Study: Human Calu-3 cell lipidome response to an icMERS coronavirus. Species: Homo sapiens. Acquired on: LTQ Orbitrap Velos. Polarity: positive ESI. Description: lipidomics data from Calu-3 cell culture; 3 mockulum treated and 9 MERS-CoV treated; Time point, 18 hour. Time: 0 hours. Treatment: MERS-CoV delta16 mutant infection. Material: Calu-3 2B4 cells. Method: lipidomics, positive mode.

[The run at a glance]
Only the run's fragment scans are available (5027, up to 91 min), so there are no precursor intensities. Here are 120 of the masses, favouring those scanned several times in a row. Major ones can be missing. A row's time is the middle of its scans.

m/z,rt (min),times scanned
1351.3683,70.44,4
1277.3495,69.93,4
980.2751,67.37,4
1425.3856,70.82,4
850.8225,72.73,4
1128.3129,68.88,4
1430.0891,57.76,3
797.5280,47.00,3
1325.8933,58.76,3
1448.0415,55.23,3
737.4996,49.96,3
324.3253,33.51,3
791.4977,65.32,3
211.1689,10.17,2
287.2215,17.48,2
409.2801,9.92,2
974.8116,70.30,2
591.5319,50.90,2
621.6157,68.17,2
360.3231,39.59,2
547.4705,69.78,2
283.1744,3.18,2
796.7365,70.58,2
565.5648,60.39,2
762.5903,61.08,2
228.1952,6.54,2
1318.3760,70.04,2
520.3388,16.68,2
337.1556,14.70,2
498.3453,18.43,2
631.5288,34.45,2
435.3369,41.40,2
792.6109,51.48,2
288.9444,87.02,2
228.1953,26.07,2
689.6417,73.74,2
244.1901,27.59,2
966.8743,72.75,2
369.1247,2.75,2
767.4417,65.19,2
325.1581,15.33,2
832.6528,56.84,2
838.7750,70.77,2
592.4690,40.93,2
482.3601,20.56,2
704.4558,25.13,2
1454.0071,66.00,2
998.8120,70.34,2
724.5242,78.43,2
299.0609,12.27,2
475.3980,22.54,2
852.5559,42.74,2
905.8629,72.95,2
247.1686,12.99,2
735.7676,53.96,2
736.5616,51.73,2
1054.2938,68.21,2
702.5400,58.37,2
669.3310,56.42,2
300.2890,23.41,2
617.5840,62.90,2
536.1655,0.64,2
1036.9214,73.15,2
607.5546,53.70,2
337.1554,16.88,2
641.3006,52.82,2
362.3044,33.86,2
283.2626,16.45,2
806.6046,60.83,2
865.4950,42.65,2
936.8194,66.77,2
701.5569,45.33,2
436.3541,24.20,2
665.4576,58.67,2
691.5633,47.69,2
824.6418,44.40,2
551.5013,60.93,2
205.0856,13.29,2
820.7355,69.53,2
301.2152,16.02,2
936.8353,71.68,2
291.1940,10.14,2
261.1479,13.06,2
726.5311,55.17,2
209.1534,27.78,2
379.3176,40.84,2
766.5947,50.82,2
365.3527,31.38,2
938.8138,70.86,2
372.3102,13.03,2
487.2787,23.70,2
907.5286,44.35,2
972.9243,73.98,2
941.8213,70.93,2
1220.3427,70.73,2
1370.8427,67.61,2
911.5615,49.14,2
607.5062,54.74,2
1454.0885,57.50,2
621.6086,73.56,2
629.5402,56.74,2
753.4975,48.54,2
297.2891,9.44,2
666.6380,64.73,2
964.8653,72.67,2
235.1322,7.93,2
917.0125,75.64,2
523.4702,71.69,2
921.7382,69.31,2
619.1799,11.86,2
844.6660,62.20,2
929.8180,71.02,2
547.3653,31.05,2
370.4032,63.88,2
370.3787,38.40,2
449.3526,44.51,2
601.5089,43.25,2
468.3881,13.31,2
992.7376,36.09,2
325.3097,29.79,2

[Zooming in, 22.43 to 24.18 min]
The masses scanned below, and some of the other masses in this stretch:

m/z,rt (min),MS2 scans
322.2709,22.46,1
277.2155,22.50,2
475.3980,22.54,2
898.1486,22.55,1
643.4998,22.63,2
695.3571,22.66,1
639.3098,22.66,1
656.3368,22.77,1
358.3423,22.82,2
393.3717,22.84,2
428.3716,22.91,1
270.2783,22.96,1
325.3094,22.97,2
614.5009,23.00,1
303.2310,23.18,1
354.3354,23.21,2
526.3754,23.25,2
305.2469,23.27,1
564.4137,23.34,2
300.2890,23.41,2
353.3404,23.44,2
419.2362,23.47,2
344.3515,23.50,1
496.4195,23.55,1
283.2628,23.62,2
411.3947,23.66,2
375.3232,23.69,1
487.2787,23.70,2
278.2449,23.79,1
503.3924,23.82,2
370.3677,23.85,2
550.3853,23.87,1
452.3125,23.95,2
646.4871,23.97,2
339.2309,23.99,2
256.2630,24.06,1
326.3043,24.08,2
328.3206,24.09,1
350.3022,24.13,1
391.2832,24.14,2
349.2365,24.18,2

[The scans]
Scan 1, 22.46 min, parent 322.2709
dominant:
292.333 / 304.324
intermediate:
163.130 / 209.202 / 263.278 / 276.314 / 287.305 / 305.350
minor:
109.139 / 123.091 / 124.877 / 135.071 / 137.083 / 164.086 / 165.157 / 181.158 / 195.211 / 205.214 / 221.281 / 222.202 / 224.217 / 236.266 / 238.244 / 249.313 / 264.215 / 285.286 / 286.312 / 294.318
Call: The ion is C18H37NNaO2+. This ion alone may not settle the call. Some main peaks are unassigned, so the spectrum may be mixed.

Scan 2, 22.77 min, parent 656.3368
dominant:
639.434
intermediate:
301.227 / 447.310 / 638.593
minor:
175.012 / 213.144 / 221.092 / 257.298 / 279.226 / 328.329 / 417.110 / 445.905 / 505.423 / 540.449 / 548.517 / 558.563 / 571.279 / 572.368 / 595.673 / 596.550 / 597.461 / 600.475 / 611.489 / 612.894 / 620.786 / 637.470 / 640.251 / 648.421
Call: Ion formula probably C33H54NO8P2+. The selected precursor is its M+2 isotope peak.

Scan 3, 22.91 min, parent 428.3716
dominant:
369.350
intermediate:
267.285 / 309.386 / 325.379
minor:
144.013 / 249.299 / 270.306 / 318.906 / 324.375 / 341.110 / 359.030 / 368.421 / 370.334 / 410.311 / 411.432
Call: Ion formula probably C25H50NO4+. Some main peaks are unassigned, so the spectrum may be mixed.

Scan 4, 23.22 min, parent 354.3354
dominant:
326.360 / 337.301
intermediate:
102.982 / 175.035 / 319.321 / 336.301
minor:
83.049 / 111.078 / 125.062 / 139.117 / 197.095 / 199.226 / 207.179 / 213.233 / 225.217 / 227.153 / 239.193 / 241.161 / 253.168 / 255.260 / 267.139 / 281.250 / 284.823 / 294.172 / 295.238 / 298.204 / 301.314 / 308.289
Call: Ion formula probably C22H44NO2+. Some main peaks are unassigned, so the spectrum may be mixed.

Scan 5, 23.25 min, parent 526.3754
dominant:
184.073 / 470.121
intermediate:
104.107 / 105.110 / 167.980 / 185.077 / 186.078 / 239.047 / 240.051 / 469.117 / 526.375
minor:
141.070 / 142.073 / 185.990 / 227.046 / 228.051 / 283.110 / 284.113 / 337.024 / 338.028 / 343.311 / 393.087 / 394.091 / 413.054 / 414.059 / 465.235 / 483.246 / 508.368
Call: The ion is C26H55NO7P+. The selected precursor is its M+2 isotope peak.

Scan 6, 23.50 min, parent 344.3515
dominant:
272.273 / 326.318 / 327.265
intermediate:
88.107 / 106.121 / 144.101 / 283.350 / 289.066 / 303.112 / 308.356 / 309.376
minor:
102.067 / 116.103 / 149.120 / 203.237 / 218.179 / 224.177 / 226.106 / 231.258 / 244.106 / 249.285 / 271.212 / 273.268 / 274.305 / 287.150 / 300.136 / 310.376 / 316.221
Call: Ion formula probably C21H46NO2+.

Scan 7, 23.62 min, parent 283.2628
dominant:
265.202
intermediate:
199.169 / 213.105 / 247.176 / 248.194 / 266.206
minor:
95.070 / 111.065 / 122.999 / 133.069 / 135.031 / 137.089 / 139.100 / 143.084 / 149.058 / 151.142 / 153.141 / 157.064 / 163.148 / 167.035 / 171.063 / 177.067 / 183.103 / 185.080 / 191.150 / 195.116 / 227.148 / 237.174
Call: The ion is C18H35O2+. A better scan would help confirm this. Some main peaks are unassigned, so the spectrum may be mixed.

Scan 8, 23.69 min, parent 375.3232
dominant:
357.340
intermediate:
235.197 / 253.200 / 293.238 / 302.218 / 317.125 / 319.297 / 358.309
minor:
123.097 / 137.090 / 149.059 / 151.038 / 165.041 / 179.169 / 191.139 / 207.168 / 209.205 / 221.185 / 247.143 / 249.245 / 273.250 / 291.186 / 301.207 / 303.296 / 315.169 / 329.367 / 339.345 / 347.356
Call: Ion formula probably C23H44NaO2+. This ion alone may not settle the call. Some main peaks are unassigned, so the spectrum may be mixed.

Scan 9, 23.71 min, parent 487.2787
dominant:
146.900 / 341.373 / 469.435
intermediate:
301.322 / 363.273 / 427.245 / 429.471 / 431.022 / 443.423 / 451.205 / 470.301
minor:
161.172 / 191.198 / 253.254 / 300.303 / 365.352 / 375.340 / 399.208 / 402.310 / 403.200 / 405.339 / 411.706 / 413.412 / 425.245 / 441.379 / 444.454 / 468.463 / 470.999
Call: Ion formula probably C23H45NaO7P+. A better scan would help confirm this.

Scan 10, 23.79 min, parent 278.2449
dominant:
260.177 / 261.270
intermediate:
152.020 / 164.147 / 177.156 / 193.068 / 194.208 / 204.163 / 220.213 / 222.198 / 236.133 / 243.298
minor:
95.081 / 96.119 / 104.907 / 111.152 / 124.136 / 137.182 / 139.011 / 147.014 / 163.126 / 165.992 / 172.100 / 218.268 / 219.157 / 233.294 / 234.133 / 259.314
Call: Ion formula probably C16H33NNaO+. This ion alone may not settle the call. Some main peaks are unassigned, so the spectrum may be mixed.

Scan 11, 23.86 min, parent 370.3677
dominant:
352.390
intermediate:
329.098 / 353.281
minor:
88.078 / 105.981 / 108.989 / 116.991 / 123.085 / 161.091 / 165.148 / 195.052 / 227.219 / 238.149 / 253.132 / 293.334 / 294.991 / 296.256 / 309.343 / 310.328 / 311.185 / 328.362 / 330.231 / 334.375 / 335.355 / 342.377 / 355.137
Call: Ion formula probably C23H48NO2+. A better scan would help confirm this. Some main peaks are unassigned, so the spectrum may be mixed.

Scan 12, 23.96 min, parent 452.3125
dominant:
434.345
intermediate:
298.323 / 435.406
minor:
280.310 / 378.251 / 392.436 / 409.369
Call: The ion is C22H47NO6P+. A better scan would help confirm this. Some main peaks are unassigned, so the spectrum may be mixed.

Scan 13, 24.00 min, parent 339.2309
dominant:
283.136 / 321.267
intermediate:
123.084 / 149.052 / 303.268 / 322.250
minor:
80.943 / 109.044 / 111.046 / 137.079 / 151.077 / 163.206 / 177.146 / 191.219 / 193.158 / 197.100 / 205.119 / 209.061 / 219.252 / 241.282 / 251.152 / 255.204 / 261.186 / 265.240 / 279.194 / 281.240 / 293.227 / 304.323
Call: The ion is C23H31O2+. A better scan would help confirm this. Some main peaks are unassigned, so the spectrum may be mixed.

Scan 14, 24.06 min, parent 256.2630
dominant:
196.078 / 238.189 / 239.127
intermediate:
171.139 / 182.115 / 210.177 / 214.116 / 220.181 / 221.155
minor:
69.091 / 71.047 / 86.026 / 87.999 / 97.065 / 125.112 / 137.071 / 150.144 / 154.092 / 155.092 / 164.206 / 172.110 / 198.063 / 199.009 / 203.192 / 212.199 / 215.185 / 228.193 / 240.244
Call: Ion formula probably C16H34NO+. A better scan would help confirm this. Some main peaks are unassigned, so the spectrum may be mixed.

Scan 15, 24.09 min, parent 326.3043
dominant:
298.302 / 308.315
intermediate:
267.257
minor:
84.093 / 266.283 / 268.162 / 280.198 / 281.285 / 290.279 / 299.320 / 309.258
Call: The ion is C20H40NO2+. Some main peaks are unassigned, so the spectrum may be mixed.

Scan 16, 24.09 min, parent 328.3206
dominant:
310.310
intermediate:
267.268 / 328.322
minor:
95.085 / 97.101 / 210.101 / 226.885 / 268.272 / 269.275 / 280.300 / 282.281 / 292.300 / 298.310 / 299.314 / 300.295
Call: Tentatively NAE 18:0, CCCCCCCCCCCCCCCCCC(=O)NCCO or a related isomer (C20H41NO2, [M+H]+). (p = 0.55).
Peak formulas, by exact mass:
328.322 C20H42NO2+ precursor
310.310 C20H40NO+ loss of H2O
280.300 C19H38N+ loss of CH4O2
267.268 C18H35O+ loss of C2H7NO
Candidates for C20H41NO2 [M+H]+, with the chance of each:
NAE 18:0, CCCCCCCCCCCCCCCCCC(=O)NCCO 0.17
N-(hydroxymethyl)-N-methyloctadecanamide, CCCCCCCCCCCCCCCCCC(=O)N(C)CO 0.07
none of these 0.76

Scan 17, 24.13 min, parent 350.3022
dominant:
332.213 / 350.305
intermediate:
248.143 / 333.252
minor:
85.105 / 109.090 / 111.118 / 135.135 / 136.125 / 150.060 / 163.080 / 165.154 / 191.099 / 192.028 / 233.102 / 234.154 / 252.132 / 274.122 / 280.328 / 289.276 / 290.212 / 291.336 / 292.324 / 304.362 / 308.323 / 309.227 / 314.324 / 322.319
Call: The ion is C20H41NNaO2+. This ion alone may not settle the call. Some main peaks are unassigned, so the spectrum may be mixed.

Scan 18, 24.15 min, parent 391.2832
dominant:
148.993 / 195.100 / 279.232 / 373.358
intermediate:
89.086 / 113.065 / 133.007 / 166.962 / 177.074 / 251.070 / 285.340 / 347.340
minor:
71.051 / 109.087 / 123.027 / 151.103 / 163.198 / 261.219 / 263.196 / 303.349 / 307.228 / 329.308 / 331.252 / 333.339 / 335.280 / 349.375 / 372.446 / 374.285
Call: Ion formula probably C24H39O4+. Some main peaks are unassigned, so the spectrum may be mixed.

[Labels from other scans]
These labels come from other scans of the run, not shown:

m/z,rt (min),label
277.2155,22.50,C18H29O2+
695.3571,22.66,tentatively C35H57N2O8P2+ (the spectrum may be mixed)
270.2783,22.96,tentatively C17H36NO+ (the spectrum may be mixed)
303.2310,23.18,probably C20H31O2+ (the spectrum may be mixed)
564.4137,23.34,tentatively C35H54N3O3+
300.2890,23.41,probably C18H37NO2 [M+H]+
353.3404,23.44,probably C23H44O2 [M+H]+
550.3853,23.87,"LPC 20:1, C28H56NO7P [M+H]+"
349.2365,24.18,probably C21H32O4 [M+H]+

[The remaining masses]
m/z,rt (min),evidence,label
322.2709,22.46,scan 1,probably C18H37NNaO2+ (the spectrum may be mixed)
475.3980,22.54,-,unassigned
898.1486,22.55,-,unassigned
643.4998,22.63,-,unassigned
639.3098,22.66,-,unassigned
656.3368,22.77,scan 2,perhaps an isotope peak of C33H54NO8P2+
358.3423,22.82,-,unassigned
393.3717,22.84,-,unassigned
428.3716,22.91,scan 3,tentatively C25H50NO4+ (the spectrum may be mixed)
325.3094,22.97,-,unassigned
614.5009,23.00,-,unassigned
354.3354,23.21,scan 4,tentatively C22H44NO2+ (the spectrum may be mixed)
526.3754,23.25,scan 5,perhaps an isotope peak of C26H55NO7P+
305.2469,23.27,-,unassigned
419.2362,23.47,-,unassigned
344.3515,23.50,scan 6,tentatively C21H46NO2+
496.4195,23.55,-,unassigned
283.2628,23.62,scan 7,probably C18H35O2+ (the spectrum may be mixed)
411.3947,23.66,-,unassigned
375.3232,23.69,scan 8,tentatively C23H44NaO2+ (the spectrum may be mixed)
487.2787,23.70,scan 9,tentatively C23H45NaO7P+
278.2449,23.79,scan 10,tentatively C16H33NNaO+ (the spectrum may be mixed)
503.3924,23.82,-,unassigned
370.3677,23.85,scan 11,tentatively C23H48NO2+ (the spectrum may be mixed)
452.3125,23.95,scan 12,probably C22H47NO6P+ (the spectrum may be mixed)
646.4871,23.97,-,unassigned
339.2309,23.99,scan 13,probably C23H31O2+ (the spectrum may be mixed)
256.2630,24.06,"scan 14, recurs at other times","tentatively C16H34NO+ (the spectrum may be mixed) (perhaps background, or a peak's tail)"
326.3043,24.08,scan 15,probably C20H40NO2+ (the spectrum may be mixed)
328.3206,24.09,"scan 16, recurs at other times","tentatively NAE 18:0 or an isomer, C20H41NO2 [M+H]+ (perhaps background, or a peak's tail)"
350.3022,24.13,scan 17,probably C20H41NNaO2+ (the spectrum may be mixed)
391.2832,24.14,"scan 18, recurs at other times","tentatively C24H39O4+ (the spectrum may be mixed) (perhaps background, or a peak's tail)"